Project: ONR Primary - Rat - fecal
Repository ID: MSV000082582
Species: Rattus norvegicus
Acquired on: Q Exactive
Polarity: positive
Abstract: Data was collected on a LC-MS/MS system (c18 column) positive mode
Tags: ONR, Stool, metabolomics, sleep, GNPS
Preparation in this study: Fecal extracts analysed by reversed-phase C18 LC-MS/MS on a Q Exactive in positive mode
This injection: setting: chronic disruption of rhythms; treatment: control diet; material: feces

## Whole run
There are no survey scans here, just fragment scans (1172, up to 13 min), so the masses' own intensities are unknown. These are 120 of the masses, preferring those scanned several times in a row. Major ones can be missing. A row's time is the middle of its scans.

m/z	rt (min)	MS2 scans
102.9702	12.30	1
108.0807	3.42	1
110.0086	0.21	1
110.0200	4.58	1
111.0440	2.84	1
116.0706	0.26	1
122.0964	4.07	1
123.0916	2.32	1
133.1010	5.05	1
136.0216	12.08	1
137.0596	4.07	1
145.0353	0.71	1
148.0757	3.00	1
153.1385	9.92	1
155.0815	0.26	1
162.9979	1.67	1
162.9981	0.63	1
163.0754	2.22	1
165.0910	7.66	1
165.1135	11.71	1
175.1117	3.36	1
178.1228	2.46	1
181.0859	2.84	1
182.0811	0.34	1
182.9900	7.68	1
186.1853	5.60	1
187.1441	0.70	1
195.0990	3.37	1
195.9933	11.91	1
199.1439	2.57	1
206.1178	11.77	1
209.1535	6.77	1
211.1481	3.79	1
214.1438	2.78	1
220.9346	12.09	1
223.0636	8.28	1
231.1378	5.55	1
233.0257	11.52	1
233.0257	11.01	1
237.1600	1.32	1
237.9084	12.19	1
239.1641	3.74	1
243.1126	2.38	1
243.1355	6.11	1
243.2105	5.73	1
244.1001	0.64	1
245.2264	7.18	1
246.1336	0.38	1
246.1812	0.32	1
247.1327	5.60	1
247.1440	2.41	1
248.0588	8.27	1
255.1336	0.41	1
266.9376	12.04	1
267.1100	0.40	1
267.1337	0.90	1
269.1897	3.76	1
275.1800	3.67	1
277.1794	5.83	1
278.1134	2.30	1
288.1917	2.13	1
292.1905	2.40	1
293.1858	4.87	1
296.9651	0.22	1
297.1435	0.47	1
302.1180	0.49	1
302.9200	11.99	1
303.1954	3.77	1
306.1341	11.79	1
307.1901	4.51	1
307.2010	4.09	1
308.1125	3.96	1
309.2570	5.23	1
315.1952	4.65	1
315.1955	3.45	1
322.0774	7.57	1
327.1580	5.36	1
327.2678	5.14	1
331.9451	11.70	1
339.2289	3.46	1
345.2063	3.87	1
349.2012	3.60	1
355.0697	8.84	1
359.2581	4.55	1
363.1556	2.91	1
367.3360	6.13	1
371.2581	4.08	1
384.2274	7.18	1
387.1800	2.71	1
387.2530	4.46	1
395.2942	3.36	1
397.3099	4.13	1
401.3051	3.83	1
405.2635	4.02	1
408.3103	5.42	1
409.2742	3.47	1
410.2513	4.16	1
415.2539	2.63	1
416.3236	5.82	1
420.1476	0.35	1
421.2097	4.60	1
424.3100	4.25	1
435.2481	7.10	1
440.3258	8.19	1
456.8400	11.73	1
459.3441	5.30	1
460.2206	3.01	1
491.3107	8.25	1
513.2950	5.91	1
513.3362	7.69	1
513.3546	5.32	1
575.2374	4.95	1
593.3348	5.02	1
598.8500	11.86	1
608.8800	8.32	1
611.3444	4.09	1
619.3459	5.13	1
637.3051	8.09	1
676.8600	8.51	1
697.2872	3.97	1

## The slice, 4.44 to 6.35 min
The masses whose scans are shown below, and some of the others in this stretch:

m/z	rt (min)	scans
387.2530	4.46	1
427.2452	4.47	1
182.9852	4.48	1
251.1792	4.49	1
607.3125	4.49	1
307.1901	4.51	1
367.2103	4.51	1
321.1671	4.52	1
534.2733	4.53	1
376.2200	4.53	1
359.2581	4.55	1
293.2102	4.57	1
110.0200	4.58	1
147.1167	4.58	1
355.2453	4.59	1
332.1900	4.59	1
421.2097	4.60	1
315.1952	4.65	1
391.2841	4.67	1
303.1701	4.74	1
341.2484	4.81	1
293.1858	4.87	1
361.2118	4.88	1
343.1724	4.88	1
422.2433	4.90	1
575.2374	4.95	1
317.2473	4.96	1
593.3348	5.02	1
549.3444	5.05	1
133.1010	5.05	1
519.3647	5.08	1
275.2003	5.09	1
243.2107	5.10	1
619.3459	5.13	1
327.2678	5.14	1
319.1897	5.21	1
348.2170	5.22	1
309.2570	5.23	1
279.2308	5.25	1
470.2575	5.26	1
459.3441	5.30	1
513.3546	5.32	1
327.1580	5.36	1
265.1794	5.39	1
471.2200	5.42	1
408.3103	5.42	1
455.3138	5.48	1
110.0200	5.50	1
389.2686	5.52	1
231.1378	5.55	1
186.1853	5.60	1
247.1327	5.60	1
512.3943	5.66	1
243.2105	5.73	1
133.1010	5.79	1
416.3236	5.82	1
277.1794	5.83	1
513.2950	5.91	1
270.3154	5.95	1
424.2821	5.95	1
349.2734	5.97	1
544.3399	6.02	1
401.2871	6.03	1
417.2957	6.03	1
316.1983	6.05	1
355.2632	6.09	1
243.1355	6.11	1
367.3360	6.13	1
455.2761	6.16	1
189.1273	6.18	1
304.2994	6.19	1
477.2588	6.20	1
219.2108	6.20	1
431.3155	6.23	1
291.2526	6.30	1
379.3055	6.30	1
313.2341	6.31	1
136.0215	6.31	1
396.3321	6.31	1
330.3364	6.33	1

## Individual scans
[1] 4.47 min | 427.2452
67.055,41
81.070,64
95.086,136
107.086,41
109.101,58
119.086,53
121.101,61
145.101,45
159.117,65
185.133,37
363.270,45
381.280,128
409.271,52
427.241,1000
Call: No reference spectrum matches. No formula scored well. Low-mass fragments fit 159.117 C12H15+, 145.101 C11H13+, 121.101 C9H13+, 119.086 C9H11+, 109.101 C8H13+, 107.086 C8H11+, 95.086 C7H11+, 81.070 C6H9+, 67.055 C5H7+.

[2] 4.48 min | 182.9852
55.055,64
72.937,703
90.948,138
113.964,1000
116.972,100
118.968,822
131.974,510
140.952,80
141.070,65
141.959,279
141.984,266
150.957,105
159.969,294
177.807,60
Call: Likely inorganic or metal-containing ion.

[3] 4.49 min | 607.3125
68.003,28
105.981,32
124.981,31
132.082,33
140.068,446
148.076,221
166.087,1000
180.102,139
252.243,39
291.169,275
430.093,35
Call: C33H43N4O7+; most likely C33H42N4O7 as [M+H]+. No structure assigned. Class: Tetrapyrroles and derivatives. This scan alone may not settle the call.
Assigned peaks: 148.076: C9H10NO+; 166.087: C9H12NO2+; 180.102: C10H14NO2+

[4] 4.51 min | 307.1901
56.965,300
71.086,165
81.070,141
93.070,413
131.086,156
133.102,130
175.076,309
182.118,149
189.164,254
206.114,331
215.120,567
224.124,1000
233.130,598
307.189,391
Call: Composition C18H27O4+; not identified further. This scan alone may not settle the call.

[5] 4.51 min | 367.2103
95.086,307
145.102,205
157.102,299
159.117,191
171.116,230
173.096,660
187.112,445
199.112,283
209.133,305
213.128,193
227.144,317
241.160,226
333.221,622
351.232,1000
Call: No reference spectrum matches. No formula scored well. Low-mass fragments fit 171.116 C13H15+, 159.117 C12H15+, 157.102 C12H13+, 145.102 C11H13+, 95.086 C7H11+.

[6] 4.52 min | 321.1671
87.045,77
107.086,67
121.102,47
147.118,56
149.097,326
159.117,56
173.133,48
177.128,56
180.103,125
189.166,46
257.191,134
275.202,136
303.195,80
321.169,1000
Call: C16H26NaO5+; most likely C16H26O5 as [M+Na]+. No structure assigned. This scan alone may not settle the call.
Assigned peaks: 87.045: C4H7O2+; 107.086: C8H11+; 121.102: C9H13+; 149.097: C10H13O+; 159.117: C12H15+; 173.133: C13H17+; 177.128: C12H17O+; 321.169: C16H26NaO5+ (precursor)

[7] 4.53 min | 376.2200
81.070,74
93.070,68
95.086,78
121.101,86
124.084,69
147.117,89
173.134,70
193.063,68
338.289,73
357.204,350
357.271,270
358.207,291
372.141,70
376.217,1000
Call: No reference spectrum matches. No formula scored well. Low-mass fragments fit 147.117 C11H15+, 121.101 C9H13+, 95.086 C7H11+, 93.070 C7H9+, 81.070 C6H9+.

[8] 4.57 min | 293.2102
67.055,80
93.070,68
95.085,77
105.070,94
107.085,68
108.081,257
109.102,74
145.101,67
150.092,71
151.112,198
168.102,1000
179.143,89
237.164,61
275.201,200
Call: Composition C18H29O3+; not identified further. Much of the strong signal is not assigned to this ion.

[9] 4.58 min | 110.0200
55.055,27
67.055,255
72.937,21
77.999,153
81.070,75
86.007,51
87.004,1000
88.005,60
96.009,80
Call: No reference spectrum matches. No formula scored well.

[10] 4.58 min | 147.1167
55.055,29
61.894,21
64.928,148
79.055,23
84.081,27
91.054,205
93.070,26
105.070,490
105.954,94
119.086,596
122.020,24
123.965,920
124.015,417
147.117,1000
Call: Best ion formula, uncertain: C11H15+.

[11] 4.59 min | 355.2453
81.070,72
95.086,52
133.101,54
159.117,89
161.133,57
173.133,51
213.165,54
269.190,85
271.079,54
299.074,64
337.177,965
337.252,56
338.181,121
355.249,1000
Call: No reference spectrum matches. No formula scored well. Low-mass fragments fit 173.133 C13H17+, 161.133 C12H17+, 159.117 C12H15+, 133.101 C10H13+, 95.086 C7H11+, 81.070 C6H9+.

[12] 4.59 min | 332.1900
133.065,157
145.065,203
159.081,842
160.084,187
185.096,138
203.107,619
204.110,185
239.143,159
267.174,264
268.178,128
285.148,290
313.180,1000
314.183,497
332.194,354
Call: Reads as calcium adduct ion (CaC18H30NO2+).

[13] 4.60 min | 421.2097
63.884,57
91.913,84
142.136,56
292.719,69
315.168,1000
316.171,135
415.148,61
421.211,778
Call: Best ion formula, uncertain: C23H30N2NaO4+.
Assigned peaks: 315.168: C16H24N2NaO3+; 421.211: C23H30N2NaO4+ (precursor)

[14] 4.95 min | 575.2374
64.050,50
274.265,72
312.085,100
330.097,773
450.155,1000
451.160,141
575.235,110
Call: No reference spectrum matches. Tentative formulas, best first: C24H39N4O10S+ 0.35.

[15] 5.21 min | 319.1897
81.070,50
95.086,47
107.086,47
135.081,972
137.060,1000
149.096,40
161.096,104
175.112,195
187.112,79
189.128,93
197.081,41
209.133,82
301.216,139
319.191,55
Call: Composition C19H27O4+; not identified further.
Assigned peaks: 81.070: C6H9+; 95.086: C7H11+; 107.086: C8H11+; 135.081: C9H11O+; 137.060: C8H9O2+; 161.096: C11H13O+; 175.112: C12H15O+; 187.112: C13H15O+; 189.128: C13H17O+; 197.081: C10H13O4+; 209.133: C16H17+; 319.191: C19H27O4+ (precursor)

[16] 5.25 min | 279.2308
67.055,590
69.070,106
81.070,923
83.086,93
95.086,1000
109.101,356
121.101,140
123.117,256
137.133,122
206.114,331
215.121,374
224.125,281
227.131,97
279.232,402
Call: Best ion formula, uncertain: C18H31O2+.
Assigned peaks: 67.055: C5H7+; 69.070: C5H9+; 81.070: C6H9+; 83.086: C6H11+; 95.086: C7H11+; 109.101: C8H13+; 121.101: C9H13+; 123.117: C9H15+; 137.133: C10H17+; 279.232: C18H31O2+ (precursor)

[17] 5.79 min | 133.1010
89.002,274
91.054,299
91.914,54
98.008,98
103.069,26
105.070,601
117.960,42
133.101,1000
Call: C10H13+; most likely C10H14O as [M+H-H2O]+. No structure assigned. This scan alone may not settle the call.
Possible structures for C10H14O [M+H-H2O]+ (probability): 4-tert-Butylphenol, CC(C)(C)c1ccc(O)cc1, p=0.12; p-Cymen-8-ol, Cc1ccc(C(C)(C)O)cc1, p=0.04; Cuminyl alcohol, CC(C)c1ccc(CO)cc1, p=0.03; other, p=0.81
Assigned peaks: 91.054: C7H7+ (loss of C3H6); 105.070: C8H9+ (loss of C2H4); 133.101: C10H13+ (precursor)

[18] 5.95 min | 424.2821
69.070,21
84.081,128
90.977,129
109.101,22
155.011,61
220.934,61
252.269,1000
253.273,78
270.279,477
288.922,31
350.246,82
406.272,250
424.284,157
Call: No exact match. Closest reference: LPE O-16:1 ([M+H]+ 438.2979), shifted by -14.0157 (-CH2). (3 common, 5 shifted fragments) So [M+H]+ of C20H42NO6P. Likely change: one CH2 fewer (demethylated form or lower homolog). The link is tentative.
Assigned peaks: 69.070: C5H9+; 84.081: C5H10N+; 155.011: C3H8O5P+; 252.269: C17H34N+; 270.279: C17H36NO+; 350.246: C17H37NO4P+ (loss of C3H6O2); 406.272: C20H41NO5P+ (loss of H2O); 424.284: C20H43NO6P+ (precursor)

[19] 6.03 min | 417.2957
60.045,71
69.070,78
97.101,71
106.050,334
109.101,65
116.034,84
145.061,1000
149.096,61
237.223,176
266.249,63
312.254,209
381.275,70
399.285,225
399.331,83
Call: C21H41N2O6+; most likely C21H40N2O6 as [M+H]+. No structure assigned.
Possible structures for C21H40N2O6 [M+H]+ (probability): CCCCCCCCCCCCCC(O)CC(=O)NCC(=O)NC(CO)C(=O)O (in silico), p=0.15; CC(C)CCCCCCCCCCC(O)CC(=O)NCC(=O)NC(CO)C(=O)O (in silico), p=0.06; other, p=0.79
Assigned peaks: 60.045: C2H6NO+; 69.070: C5H9+; 97.101: C7H13+; 106.050: C3H8NO3+; 109.101: C8H13+; 116.034: C4H6NO3+; 145.061: C5H9N2O3+; 149.096: C10H13O+; 266.249: C17H32NO+; 312.254: C18H34NO3+; 381.275: C21H37N2O4+ (loss of 2 H2O); 399.285: C21H39N2O5+ (loss of H2O)

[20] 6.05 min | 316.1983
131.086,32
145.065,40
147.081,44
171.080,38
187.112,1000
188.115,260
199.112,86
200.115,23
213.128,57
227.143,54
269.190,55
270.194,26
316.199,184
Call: [M+H]+ of C20H26O3; a weak lead is CC(C)c1ccc2c(c1)C(=O)CC1C(C)(C(=O)O)CCCC21C or something close to it. The selected precursor is its M+1 isotope peak.

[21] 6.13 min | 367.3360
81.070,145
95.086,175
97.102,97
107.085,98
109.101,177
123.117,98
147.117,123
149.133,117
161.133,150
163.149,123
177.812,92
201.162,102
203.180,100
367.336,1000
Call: Best ion formula, uncertain: C27H43+.
Assigned peaks: 81.070: C6H9+; 95.086: C7H11+; 97.102: C7H13+; 107.085: C8H11+; 109.101: C8H13+; 123.117: C9H15+; 147.117: C11H15+; 149.133: C11H17+; 161.133: C12H17+; 163.149: C12H19+; 203.180: C15H23+; 367.336: C27H43+ (precursor)

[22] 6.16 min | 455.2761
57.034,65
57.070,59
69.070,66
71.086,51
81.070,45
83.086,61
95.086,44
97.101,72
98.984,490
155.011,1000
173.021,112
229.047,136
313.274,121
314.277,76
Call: A weak lead: LPG O-15:1, C21H43O8P, [M+H]+.
Assigned peaks: 57.034: C3H5O+; 57.070: C4H9+; 69.070: C5H9+; 71.086: C5H11+; 81.070: C6H9+; 83.086: C6H11+; 95.086: C7H11+; 97.101: C7H13+; 98.984: H4O4P+; 155.011: C3H8O5P+; 173.021: C3H10O6P+; 229.047: C6H14O7P+; 313.274: C19H37O3+

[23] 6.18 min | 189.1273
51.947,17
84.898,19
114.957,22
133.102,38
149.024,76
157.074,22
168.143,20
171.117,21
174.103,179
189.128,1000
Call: Composition C13H17O+; not identified further.
Possible structures (probability): COC(=O)Cc1ccc(C(C)(C)C)cc1 as [M+H-H2O]+, p=0.20; 2,6,7,8-tetramethyl-2H-chromene, Cc1cc2c(c(C)c1C)OC(C)C=C2 as [M+H]+, p=0.05; 3,4,5,6,7-pentamethyl-1-benzofuran, Cc1c(C)c(C)c2c(C)coc2c1C as [M+H]+, p=0.04; other, p=0.71
Assigned peaks: 133.102: C10H13+ (loss of C3H4O); 171.117: C13H15+ (loss of H2O); 174.103: C12H14O+•; 189.128: C13H17O+ (precursor)

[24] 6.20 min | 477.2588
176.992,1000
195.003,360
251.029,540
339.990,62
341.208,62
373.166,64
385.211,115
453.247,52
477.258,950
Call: Appears at about the same time as scan 22, and together they fit one molecule, C21H43O8P, as [M+H]+ there and [M+Na]+ here. A weak lead: LPG O-15:1, C21H43O8P, [M+Na]+.
Assigned peaks: 176.992: C3H7NaO5P+; 195.003: C3H9NaO6P+; 251.029: C6H13NaO7P+; 385.211: C18H35NaO5P+ (loss of C3H8O3); 477.258: C21H43NaO8P+ (precursor)

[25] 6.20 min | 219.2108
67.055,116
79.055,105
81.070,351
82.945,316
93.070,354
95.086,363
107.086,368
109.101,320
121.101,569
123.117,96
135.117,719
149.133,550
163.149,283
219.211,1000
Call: Composition C16H27+; not identified further.
Assigned peaks: 67.055: C5H7+; 79.055: C6H7+; 81.070: C6H9+; 93.070: C7H9+; 95.086: C7H11+; 107.086: C8H11+; 109.101: C8H13+; 121.101: C9H13+ (loss of C7H14); 123.117: C9H15+ (loss of C7H12); 135.117: C10H15+ (loss of C6H12); 149.133: C11H17+ (loss of C5H10); 163.149: C12H19+ (loss of C4H8); 219.211: C16H27+ (precursor)

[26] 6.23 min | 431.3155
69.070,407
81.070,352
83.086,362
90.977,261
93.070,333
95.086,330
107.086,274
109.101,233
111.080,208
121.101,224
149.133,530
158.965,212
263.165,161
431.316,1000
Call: Composition C27H43O4+; not identified further.
Assigned peaks: 69.070: C5H9+; 81.070: C6H9+; 83.086: C6H11+; 93.070: C7H9+; 95.086: C7H11+; 107.086: C8H11+; 109.101: C8H13+; 111.080: C7H11O+; 121.101: C9H13+; 149.133: C11H17+; 263.165: C16H23O3+; 431.316: C27H43O4+ (precursor)

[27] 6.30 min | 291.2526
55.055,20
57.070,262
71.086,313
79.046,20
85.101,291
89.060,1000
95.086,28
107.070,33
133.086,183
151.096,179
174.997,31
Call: [M+H]+ of C16H34O4; a weak lead is 2-[2-(2-decoxyethoxy)ethoxy]ethanol, CCCCCCCCCCOCCOCCOCCO or something close to it.
Assigned peaks: 57.070: C4H9+; 71.086: C5H11+; 85.101: C6H13+; 151.096: C6H15O4+

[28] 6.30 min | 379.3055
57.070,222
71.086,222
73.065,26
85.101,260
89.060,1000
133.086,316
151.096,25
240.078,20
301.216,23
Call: Composition C20H43O6+; not identified further.
Assigned peaks: 57.070: C4H9+; 71.086: C5H11+; 85.101: C6H13+; 89.060: C4H9O2+; 133.086: C6H13O3+

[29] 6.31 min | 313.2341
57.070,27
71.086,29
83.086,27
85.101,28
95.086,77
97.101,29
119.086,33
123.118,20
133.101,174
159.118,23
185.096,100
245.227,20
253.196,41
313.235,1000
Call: Comes out with scan 27, and the two masses fit one molecule, C16H34O4, as [M+H]+ there and [M+Na]+ here. The ion is then C16H34NaO4+.
Assigned peaks: 57.070: C4H9+; 71.086: C5H11+; 83.086: C6H11+; 85.101: C6H13+; 95.086: C7H11+; 97.101: C7H13+; 119.086: C9H11+; 133.101: C10H13+; 313.235: C16H34NaO4+ (precursor)

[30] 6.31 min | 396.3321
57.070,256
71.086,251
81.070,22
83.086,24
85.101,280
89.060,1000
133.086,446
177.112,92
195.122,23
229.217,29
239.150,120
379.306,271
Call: [M+NH4]+ of C20H42O6; a weak lead is 2-[2-[2-[2-(2-decoxyethoxy)ethoxy]ethoxy]ethoxy]ethanol, CCCCCCCCCCOCCOCCOCCOCCOCCO or something close to it. Class: Organooxygen compounds.
Assigned peaks: 57.070: C4H9+; 71.086: C5H11+; 85.101: C6H13+; 89.060: C4H9O2+; 133.086: C6H13O3+; 177.112: C8H17O4+; 239.150: C10H23O6+; 379.306: C20H43O6+ (loss of NH3)

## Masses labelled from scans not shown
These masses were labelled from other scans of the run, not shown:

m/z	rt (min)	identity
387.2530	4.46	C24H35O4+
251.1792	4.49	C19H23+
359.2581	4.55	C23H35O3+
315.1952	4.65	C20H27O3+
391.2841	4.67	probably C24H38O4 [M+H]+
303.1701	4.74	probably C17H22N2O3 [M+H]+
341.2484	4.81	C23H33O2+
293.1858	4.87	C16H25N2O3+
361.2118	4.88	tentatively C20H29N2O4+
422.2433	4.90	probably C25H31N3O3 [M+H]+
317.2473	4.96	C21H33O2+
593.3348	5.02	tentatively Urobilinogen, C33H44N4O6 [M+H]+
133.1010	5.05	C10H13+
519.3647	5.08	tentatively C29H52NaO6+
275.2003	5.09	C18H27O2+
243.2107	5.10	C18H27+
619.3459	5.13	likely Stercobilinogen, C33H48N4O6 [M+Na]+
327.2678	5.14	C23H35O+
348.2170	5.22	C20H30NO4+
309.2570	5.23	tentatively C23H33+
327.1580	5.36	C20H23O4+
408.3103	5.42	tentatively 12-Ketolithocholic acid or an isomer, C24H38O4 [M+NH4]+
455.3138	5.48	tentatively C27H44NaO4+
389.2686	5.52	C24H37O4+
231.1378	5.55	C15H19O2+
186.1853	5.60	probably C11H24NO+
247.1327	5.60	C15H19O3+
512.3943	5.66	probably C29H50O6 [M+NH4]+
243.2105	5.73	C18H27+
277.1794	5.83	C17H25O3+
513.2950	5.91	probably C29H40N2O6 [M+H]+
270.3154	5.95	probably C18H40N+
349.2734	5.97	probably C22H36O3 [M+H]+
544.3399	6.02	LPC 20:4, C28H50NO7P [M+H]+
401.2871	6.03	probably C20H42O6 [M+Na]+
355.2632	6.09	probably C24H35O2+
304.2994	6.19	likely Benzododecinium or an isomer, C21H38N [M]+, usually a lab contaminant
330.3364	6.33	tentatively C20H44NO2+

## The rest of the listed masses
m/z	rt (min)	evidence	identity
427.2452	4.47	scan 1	unassigned
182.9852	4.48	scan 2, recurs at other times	probably an inorganic or metal-containing ion (perhaps background, or a peak's tail)
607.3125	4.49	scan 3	probably C33H42N4O7 [M+H]+
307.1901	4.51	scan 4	probably C18H27O4+
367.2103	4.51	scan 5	unassigned
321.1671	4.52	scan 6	probably C16H26O5 [M+Na]+
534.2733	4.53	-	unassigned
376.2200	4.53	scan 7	unassigned
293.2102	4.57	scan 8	probably C18H29O3+ (the spectrum may be mixed)
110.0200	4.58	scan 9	unassigned
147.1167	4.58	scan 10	tentatively C11H15+
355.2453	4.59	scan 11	unassigned
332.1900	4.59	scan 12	probably a calcium adduct ion
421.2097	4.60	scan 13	tentatively C23H30N2NaO4+
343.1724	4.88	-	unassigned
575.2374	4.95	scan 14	unassigned
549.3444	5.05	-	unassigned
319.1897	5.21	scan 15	C19H27O4+
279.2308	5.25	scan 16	tentatively C18H31O2+
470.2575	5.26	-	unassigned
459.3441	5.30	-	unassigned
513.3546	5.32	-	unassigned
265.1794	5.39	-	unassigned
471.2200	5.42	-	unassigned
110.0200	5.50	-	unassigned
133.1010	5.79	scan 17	probably C10H14O [M+H-H2O]+
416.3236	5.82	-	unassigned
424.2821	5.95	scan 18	probably C20H42NO6P [M+H]+
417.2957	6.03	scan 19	probably C21H40N2O6 [M+H]+
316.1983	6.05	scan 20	perhaps an isotope peak of C20H27O3+
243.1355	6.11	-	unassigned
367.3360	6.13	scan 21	tentatively C27H43+
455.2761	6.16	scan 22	tentatively LPG O-15:1, C21H43O8P [M+H]+
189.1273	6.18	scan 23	C13H17O+
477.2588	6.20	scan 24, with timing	probably [M+Na]+ of the molecule that gives 455.2761 (tentatively LPG O-15:1)
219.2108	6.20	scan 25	C16H27+
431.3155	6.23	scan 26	C27H43O4+
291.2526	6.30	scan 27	tentatively 2-[2-(2-decoxyethoxy)ethoxy]ethanol or an isomer, C16H34O4 [M+H]+, usually a lab contaminant
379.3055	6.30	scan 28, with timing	probably [M+H]+ of the molecule that gives 396.3321 (C20H42O6), usually a lab contaminant
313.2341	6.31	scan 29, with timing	probably [M+Na]+ of the molecule that gives 291.2526 (tentatively 2-[2-(2-decoxyethoxy)ethoxy]ethanol or an isomer), usually a lab contaminant
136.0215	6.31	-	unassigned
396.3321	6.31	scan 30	tentatively 2-[2-[2-[2-(2-decoxyethoxy)ethoxy]ethoxy]ethoxy]ethanol or an isomer, C20H42O6 [M+NH4]+, usually a lab contaminant

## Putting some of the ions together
- At 6.16 min, 2 masses probably come from one molecule, tentatively LPG O-15:1 (C21H43O8P): 455.2761 [M+H]+ and 477.2588 [M+Na]+.
- At 6.30 min, 2 masses probably come from one molecule, tentatively 2-[2-(2-decoxyethoxy)ethoxy]ethanol or an isomer (C16H34O4), usually a lab contaminant: 291.2526 [M+H]+ and 313.2341 [M+Na]+.
- At 6.31 min, 2 masses probably come from one molecule, tentatively 2-[2-[2-[2-(2-decoxyethoxy)ethoxy]ethoxy]ethoxy]ethanol or an isomer (C20H42O6), usually a lab contaminant: 396.3321 [M+NH4]+ and 379.3055 [M+H]+.